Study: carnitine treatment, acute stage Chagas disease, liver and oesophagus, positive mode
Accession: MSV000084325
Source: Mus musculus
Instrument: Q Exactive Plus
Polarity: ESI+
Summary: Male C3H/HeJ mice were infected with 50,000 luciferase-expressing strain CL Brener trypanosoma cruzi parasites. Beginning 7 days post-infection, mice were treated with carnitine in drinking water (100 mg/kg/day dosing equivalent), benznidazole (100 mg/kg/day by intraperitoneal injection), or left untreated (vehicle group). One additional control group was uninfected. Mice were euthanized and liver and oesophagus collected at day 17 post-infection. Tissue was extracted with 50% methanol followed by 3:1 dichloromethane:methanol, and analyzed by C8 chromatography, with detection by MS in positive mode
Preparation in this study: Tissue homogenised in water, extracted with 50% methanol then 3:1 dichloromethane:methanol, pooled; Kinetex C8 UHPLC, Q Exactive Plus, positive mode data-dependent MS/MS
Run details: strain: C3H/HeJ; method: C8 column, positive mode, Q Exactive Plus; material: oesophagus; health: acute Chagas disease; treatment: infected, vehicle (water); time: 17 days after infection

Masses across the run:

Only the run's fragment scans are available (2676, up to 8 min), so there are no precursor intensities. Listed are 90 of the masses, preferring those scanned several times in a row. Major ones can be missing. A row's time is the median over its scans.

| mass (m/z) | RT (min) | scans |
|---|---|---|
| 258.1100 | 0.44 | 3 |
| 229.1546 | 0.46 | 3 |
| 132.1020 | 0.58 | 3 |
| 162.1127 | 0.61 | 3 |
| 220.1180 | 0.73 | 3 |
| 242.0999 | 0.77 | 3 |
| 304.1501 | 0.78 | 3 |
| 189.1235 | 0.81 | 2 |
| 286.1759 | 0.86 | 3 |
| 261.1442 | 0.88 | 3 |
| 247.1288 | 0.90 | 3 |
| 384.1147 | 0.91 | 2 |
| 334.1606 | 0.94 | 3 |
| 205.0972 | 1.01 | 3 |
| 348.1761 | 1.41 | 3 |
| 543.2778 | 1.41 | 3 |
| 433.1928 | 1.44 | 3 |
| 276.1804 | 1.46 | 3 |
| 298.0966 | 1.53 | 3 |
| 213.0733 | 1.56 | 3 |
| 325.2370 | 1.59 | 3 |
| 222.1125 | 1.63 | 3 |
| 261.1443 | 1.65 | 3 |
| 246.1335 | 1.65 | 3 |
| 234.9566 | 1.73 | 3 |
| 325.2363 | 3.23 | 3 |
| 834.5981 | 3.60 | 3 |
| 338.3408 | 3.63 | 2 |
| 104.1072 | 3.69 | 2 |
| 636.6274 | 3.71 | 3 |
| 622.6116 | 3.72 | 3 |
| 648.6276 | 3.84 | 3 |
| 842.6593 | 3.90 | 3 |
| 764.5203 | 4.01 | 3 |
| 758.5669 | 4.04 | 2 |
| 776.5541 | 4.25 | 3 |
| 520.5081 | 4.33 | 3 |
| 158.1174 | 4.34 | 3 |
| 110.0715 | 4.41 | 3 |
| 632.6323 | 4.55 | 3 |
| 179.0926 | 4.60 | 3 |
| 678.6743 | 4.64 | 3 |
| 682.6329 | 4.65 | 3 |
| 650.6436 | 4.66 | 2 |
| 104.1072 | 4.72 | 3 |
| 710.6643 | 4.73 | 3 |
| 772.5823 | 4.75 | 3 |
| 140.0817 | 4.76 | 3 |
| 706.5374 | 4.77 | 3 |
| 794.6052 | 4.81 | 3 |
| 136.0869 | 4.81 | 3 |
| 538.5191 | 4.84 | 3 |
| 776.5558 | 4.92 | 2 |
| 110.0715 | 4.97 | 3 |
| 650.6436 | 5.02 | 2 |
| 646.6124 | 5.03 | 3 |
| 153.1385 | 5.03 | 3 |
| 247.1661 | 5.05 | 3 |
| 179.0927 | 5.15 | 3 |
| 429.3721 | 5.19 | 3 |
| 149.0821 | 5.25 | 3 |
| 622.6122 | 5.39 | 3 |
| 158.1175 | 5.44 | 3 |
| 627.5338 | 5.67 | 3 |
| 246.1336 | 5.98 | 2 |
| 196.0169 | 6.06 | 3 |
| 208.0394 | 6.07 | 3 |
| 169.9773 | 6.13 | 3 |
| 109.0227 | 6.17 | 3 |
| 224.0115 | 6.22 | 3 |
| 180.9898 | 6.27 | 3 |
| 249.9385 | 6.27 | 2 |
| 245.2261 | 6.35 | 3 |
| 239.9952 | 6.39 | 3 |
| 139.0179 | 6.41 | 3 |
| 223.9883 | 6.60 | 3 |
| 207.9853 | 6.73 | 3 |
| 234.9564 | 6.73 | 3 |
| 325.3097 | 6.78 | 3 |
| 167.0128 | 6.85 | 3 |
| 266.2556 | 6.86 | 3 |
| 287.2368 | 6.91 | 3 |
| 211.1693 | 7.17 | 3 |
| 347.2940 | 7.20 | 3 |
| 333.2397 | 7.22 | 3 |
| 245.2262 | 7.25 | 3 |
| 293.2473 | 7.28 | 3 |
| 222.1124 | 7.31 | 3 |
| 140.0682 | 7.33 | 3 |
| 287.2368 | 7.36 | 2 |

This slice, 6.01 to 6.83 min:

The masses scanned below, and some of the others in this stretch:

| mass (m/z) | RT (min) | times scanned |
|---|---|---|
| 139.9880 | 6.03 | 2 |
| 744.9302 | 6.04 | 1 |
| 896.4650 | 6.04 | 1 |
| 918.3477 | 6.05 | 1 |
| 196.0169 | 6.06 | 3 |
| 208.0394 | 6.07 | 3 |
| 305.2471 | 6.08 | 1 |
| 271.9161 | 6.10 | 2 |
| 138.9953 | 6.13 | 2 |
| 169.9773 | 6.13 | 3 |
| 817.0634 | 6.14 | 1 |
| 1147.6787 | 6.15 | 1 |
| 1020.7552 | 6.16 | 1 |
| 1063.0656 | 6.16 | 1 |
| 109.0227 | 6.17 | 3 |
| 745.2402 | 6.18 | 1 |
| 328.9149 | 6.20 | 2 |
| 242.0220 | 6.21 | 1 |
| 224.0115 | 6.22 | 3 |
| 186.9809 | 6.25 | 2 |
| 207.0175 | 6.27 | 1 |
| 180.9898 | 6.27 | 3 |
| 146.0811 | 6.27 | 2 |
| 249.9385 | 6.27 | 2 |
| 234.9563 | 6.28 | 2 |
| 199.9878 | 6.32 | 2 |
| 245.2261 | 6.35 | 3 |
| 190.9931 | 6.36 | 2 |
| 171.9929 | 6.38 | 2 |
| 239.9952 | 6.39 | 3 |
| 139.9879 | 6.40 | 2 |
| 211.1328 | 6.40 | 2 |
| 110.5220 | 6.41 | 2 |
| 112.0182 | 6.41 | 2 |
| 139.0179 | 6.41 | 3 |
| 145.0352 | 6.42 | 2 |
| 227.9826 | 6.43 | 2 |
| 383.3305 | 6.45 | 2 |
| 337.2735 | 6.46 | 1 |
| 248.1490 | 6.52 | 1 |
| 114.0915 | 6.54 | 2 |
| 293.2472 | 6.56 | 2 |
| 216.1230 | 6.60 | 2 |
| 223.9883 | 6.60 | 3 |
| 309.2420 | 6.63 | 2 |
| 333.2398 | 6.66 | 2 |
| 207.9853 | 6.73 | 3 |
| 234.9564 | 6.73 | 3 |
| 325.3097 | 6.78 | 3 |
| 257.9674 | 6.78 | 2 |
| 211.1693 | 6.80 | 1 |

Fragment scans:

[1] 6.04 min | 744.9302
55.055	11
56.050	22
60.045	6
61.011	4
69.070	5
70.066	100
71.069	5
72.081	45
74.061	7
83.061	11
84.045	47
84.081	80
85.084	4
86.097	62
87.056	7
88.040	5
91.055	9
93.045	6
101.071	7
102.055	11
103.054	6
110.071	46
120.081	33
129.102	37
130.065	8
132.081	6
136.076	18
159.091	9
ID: Fragments with one fitting formula: 159.091 C10H11N2+, 132.081 C9H10N+, 130.065 C9H8N+, 120.081 C8H10N+, 110.071 C5H8N3+, 103.054 C8H7+, 102.055 C4H8NO2+, 101.071 C4H9N2O+, 93.045 C5H5N2+, 91.055 C7H7+, 88.040 C3H6NO2+, 87.056 C3H7N2O+, 86.097 C5H12N+, 84.081 C5H10N+, 84.045 C4H6NO+, 83.061 C4H7N2+, 74.061 C3H8NO+, 72.081 C4H10N+, 70.066 C4H8N+, 69.070 C5H9+, 60.045 C2H6NO+, 56.050 C3H6N+, 55.055 C4H7+. No formula scored well. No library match.

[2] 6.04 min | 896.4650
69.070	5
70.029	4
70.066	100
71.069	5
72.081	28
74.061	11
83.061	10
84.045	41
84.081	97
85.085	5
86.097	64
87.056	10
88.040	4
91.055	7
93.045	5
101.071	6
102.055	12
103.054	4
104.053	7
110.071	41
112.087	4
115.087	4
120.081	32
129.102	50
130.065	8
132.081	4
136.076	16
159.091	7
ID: Fragments with one fitting formula: 159.091 C10H11N2+, 130.065 C9H8N+, 120.081 C8H10N+, 110.071 C5H8N3+, 102.055 C4H8NO2+, 101.071 C4H9N2O+, 93.045 C5H5N2+, 91.055 C7H7+, 87.056 C3H7N2O+, 86.097 C5H12N+, 84.081 C5H10N+, 84.045 C4H6NO+, 83.061 C4H7N2+, 74.061 C3H8NO+, 72.081 C4H10N+, 70.066 C4H8N+. No formula scored well. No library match.

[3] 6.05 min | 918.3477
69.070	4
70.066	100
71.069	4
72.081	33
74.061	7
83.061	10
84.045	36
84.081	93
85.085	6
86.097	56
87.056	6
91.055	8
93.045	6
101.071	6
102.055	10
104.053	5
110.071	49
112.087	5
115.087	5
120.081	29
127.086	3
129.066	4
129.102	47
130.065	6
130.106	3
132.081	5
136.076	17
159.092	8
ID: Fragments with one fitting formula: 159.092 C10H11N2+, 130.065 C9H8N+, 120.081 C8H10N+, 110.071 C5H8N3+, 102.055 C4H8NO2+, 101.071 C4H9N2O+, 93.045 C5H5N2+, 91.055 C7H7+, 87.056 C3H7N2O+, 86.097 C5H12N+, 84.081 C5H10N+, 84.045 C4H6NO+, 83.061 C4H7N2+, 74.061 C3H8NO+, 72.081 C4H10N+, 70.066 C4H8N+. No formula scored well. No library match.

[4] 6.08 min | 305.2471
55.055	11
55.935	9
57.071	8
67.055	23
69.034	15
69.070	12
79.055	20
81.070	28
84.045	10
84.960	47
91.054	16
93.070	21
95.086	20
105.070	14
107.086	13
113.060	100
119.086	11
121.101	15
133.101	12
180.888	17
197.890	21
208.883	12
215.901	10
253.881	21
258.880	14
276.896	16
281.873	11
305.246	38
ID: Composition C20H33O2+; not identified further. (p = 0.98).
Peaks:
- 305.246 = C20H33O2+ precursor
- 133.101 = C10H13+
- 121.101 = C9H13+
- 119.086 = C9H11+
- 113.060 = C6H9O2+
- 107.086 = C8H11+
- 105.070 = C8H9+
- 95.086 = C7H11+
- 93.070 = C7H9+
- 91.054 = C7H7+
- 81.070 = C6H9+
- 79.055 = C6H7+
- 69.070 = C5H9+
- 69.034 = C4H5O+
- 67.055 = C5H7+
- 57.071 = C4H9+
- 55.055 = C4H7+

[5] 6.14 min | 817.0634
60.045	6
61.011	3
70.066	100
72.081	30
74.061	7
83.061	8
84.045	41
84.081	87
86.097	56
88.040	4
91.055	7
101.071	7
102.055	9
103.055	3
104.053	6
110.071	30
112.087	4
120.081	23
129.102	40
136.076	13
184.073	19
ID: Fragments with one fitting formula: 136.076 C8H10NO+, 120.081 C8H10N+, 110.071 C5H8N3+, 102.055 C4H8NO2+, 101.071 C4H9N2O+, 91.055 C7H7+, 86.097 C5H12N+, 84.081 C5H10N+, 84.045 C4H6NO+, 83.061 C4H7N2+, 74.061 C3H8NO+, 72.081 C4H10N+, 70.066 C4H8N+, 60.045 C2H6NO+. No formula scored well. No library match.

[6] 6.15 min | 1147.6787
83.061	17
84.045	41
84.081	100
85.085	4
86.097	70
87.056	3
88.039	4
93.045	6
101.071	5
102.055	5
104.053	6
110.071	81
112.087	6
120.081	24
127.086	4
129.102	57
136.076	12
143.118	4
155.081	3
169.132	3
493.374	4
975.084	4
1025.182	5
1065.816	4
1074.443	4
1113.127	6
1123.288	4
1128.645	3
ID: Fragments with one fitting formula: 120.081 C8H10N+, 112.087 C5H10N3+, 110.071 C5H8N3+, 102.055 C4H8NO2+, 101.071 C4H9N2O+, 93.045 C5H5N2+, 86.097 C5H12N+, 84.081 C5H10N+, 84.045 C4H6NO+, 83.061 C4H7N2+. No formula scored well. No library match.

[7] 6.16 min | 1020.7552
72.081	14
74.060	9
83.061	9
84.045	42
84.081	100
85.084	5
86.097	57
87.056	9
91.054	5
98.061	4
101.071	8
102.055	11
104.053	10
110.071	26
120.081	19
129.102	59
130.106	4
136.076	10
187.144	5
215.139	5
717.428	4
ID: Fragments with one fitting formula: 120.081 C8H10N+, 110.071 C5H8N3+, 102.055 C4H8NO2+, 101.071 C4H9N2O+, 91.054 C7H7+, 87.056 C3H7N2O+, 86.097 C5H12N+, 84.081 C5H10N+, 84.045 C4H6NO+, 83.061 C4H7N2+, 74.060 C3H8NO+, 72.081 C4H10N+. No formula scored well. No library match.

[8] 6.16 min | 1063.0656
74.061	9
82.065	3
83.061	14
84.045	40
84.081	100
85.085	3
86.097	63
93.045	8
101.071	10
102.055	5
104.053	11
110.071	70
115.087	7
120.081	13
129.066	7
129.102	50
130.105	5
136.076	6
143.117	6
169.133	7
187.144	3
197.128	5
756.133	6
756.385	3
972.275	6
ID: Fragments with one fitting formula: 129.066 C5H9N2O2+, 120.081 C8H10N+, 115.087 C5H11N2O+, 110.071 C5H8N3+, 102.055 C4H8NO2+, 101.071 C4H9N2O+, 93.045 C5H5N2+, 86.097 C5H12N+, 84.081 C5H10N+, 84.045 C4H6NO+, 83.061 C4H7N2+, 74.061 C3H8NO+. No formula scored well. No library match.

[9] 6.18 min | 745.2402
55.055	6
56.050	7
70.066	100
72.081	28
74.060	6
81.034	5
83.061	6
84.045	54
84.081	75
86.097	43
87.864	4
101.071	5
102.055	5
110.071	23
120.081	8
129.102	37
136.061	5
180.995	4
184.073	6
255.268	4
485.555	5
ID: Fragments with one fitting formula: 120.081 C8H10N+, 110.071 C5H8N3+, 102.055 C4H8NO2+, 86.097 C5H12N+, 84.081 C5H10N+, 84.045 C4H6NO+, 83.061 C4H7N2+, 81.034 C5H5O+, 74.060 C3H8NO+, 72.081 C4H10N+, 70.066 C4H8N+, 56.050 C3H6N+, 55.055 C4H7+. Formula candidates: C30H41N4O18+, score 0.12. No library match.

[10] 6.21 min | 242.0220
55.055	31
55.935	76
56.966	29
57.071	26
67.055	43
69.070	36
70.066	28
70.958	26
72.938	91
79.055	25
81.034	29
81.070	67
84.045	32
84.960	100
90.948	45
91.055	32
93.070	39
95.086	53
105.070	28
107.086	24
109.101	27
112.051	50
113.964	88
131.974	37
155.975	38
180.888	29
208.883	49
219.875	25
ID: Likely inorganic or metal-containing ion. A better scan would help confirm this. (p = 0.78)

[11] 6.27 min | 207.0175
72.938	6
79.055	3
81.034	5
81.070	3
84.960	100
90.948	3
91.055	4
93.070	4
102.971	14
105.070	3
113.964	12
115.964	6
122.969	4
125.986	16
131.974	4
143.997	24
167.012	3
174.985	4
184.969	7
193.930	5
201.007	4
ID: Likely inorganic or metal-containing ion. (p = 0.80)

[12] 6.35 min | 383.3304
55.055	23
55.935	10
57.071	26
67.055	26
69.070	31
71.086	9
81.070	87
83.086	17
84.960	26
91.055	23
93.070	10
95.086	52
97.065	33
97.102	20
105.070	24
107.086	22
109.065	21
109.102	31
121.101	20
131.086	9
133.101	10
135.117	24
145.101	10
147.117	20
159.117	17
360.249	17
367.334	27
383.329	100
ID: Composition C27H43O+; not identified further. (p = 1.00).
Peaks:
- 383.329 = C27H43O+ precursor
- 159.117 = C12H15+
- 147.117 = C11H15+
- 145.101 = C11H13+
- 135.117 = C10H15+
- 133.101 = C10H13+
- 131.086 = C10H11+
- 121.101 = C9H13+
- 109.102 = C8H13+
- 109.065 = C7H9O+
- 107.086 = C8H11+
- 105.070 = C8H9+
- 97.102 = C7H13+
- 97.065 = C6H9O+
- 95.086 = C7H11+
- 93.070 = C7H9+
- 91.055 = C7H7+
- 83.086 = C6H11+
- 81.070 = C6H9+
- 71.086 = C5H11+
- 69.070 = C5H9+
- 67.055 = C5H7+
- 57.071 = C4H9+
- 55.055 = C4H7+
Candidates for C27H42O [M+H]+, with the chance of each:
- CC(C)CCCC(C)C1CCC2C3CCC4=CC(=O)C=CC4(C)C3CCC12C (0.15)
- 3,5-cholestadien-7-one, CC(C)CCCC(C)C1CCC2C3C(=O)C=C4C=CCCC4(C)C3CCC12C (0.11)
- not listed (0.74)

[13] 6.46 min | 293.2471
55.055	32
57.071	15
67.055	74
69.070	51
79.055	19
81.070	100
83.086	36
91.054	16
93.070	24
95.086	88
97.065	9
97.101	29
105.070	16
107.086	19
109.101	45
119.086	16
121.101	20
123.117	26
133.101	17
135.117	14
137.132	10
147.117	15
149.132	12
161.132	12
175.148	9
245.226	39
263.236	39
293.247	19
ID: A weak lead: FA 18:3 methyl ester, C19H32O2, [M+H]+. (p = 0.81).
Peaks:
- 293.247 = C19H33O2+ precursor
- 263.236 = C18H31O+
- 245.226 = C18H29+
- 175.148 = C13H19+
- 161.132 = C12H17+
- 149.132 = C11H17+
- 147.117 = C11H15+
- 137.132 = C10H17+
- 135.117 = C10H15+
- 133.101 = C10H13+
- 123.117 = C9H15+
- 121.101 = C9H13+
- 119.086 = C9H11+
- 109.101 = C8H13+
- 107.086 = C8H11+
- 105.070 = C8H9+
- 97.101 = C7H13+
- 97.065 = C6H9O+
- 95.086 = C7H11+
- 93.070 = C7H9+
- 91.054 = C7H7+
- 83.086 = C6H11+
- 81.070 = C6H9+
- 79.055 = C6H7+
- 69.070 = C5H9+
- 67.055 = C5H7+
- 57.071 = C4H9+
- 55.055 = C4H7+

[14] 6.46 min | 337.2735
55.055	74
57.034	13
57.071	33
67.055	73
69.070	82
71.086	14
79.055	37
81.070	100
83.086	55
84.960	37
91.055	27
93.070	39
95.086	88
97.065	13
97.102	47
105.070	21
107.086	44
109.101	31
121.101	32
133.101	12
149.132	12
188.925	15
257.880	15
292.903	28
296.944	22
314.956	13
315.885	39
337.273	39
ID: A weak lead: MG 18:2, C21H38O4, [M+H-H2O]+. (p = 0.68).
Peaks:
- 337.273 = C21H37O3+ precursor
- 149.132 = C11H17+
- 133.101 = C10H13+
- 121.101 = C9H13+
- 109.101 = C8H13+
- 107.086 = C8H11+
- 105.070 = C8H9+
- 97.102 = C7H13+
- 97.065 = C6H9O+
- 95.086 = C7H11+
- 93.070 = C7H9+
- 91.055 = C7H7+
- 83.086 = C6H11+
- 81.070 = C6H9+
- 79.055 = C6H7+
- 71.086 = C5H11+
- 69.070 = C5H9+
- 67.055 = C5H7+
- 57.071 = C4H9+
- 57.034 = C3H5O+
- 55.055 = C4H7+

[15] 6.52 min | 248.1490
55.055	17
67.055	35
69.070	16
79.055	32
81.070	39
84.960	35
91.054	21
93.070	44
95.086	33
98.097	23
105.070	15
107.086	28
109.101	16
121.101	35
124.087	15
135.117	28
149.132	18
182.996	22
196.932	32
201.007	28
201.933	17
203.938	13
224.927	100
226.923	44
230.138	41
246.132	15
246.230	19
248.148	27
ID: Mass differences fit H2O to 230.138. Fragments with one fitting formula: 124.087 C6H10N3+, 109.101 C8H13+, 107.086 C8H11+, 105.070 C8H9+, 98.097 C6H12N+, 95.086 C7H11+, 93.070 C7H9+, 91.054 C7H7+, 81.070 C6H9+, 79.055 C6H7+, 69.070 C5H9+, 67.055 C5H7+, 55.055 C4H7+. No formula scored well. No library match.

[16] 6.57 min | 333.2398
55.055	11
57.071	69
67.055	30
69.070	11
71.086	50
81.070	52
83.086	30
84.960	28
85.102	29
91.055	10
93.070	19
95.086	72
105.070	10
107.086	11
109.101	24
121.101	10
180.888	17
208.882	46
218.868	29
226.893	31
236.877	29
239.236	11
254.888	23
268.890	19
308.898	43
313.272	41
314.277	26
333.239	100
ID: Composition C19H34NaO3+; not identified further. Another ion of the same compound would help confirm this. (p = 0.91).
Peaks:
- 333.239 = C19H34NaO3+ precursor
- 239.236 = C16H31O+
- 121.101 = C9H13+
- 109.101 = C8H13+
- 107.086 = C8H11+
- 105.070 = C8H9+
- 95.086 = C7H11+
- 93.070 = C7H9+
- 91.055 = C7H7+
- 85.102 = C6H13+
- 83.086 = C6H11+
- 81.070 = C6H9+
- 71.086 = C5H11+
- 69.070 = C5H9+
- 67.055 = C5H7+
- 57.071 = C4H9+
- 55.055 = C4H7+

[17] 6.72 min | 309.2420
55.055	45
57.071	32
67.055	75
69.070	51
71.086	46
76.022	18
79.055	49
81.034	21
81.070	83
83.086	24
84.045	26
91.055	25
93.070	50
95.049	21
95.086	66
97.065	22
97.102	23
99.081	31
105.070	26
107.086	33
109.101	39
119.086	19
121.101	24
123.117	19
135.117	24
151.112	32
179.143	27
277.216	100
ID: A weak lead: FA 18:3;O methyl ester, C19H32O3, [M+H]+. (p = 0.63).
Peaks:
- 277.216 = C18H29O2+
- 179.143 = C12H19O+
- 151.112 = C10H15O+
- 135.117 = C10H15+
- 123.117 = C9H15+
- 121.101 = C9H13+
- 119.086 = C9H11+
- 109.101 = C8H13+
- 107.086 = C8H11+
- 105.070 = C8H9+
- 99.081 = C6H11O+
- 97.102 = C7H13+
- 97.065 = C6H9O+
- 95.086 = C7H11+
- 95.049 = C6H7O+
- 93.070 = C7H9+
- 91.055 = C7H7+
- 83.086 = C6H11+
- 81.070 = C6H9+
- 81.034 = C5H5O+
- 79.055 = C6H7+
- 71.086 = C5H11+
- 69.070 = C5H9+
- 67.055 = C5H7+
- 57.071 = C4H9+
- 55.055 = C4H7+

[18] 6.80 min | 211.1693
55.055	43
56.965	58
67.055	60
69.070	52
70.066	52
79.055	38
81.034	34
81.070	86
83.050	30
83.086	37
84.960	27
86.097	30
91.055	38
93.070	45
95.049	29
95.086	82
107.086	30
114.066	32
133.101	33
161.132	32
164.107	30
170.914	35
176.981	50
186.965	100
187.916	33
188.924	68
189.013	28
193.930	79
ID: Fragments with one fitting formula: 107.086 C8H11+, 95.086 C7H11+, 95.049 C6H7O+, 93.070 C7H9+, 83.086 C6H11+, 83.050 C5H7O+, 81.070 C6H9+, 81.034 C5H5O+, 79.055 C6H7+, 69.070 C5H9+, 67.055 C5H7+, 55.055 C4H7+. No formula scored well. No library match.

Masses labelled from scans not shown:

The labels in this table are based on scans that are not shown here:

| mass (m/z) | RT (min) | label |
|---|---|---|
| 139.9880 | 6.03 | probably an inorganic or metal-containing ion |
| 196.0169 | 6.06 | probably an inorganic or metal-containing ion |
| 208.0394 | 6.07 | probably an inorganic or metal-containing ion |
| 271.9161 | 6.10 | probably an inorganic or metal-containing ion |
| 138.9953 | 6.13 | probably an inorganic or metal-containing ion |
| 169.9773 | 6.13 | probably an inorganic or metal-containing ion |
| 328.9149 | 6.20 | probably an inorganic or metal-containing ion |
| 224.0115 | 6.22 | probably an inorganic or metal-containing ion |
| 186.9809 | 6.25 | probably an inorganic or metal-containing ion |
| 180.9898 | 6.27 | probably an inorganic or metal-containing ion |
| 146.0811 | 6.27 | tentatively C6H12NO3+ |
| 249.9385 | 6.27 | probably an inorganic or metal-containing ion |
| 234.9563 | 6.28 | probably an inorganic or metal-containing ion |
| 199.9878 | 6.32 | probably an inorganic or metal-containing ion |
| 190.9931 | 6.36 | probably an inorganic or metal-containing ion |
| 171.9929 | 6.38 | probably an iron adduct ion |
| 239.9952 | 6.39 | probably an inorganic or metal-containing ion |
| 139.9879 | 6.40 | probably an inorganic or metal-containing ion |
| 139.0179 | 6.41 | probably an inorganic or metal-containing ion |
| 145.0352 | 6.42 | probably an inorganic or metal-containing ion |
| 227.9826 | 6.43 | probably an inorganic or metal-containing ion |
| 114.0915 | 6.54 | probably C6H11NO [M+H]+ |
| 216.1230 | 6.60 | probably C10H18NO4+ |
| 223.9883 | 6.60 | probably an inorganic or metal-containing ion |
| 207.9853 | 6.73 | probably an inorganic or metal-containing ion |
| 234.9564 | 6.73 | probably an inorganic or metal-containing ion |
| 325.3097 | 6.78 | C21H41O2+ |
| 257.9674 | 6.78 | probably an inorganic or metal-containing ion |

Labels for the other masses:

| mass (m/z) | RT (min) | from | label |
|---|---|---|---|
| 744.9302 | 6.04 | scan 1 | unassigned |
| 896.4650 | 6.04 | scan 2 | unassigned |
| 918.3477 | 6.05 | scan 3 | unassigned |
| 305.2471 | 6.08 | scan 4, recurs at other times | C20H33O2+ (perhaps background, or a peak's tail) |
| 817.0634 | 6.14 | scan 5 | unassigned |
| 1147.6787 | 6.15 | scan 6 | unassigned |
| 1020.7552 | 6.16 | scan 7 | unassigned |
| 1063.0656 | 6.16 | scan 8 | unassigned |
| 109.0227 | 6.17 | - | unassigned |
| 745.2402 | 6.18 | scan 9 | unassigned |
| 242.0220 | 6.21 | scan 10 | probably an inorganic or metal-containing ion |
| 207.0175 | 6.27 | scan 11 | probably an inorganic or metal-containing ion |
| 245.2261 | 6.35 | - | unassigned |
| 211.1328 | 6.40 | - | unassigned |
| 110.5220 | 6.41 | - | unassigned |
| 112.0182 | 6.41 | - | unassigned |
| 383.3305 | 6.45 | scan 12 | C27H43O+ |
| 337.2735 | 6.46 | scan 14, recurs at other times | tentatively MG 18:2, C21H38O4 [M+H-H2O]+ (perhaps background, or a peak's tail) |
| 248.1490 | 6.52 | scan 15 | unassigned |
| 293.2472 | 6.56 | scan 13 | tentatively FA 18:3 methyl ester, C19H32O2 [M+H]+ |
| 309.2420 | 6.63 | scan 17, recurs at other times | tentatively FA 18:3;O methyl ester, C19H32O3 [M+H]+ (perhaps background, or a peak's tail) |
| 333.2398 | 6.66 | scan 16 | probably C19H34NaO3+ |
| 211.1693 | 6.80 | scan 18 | unassigned |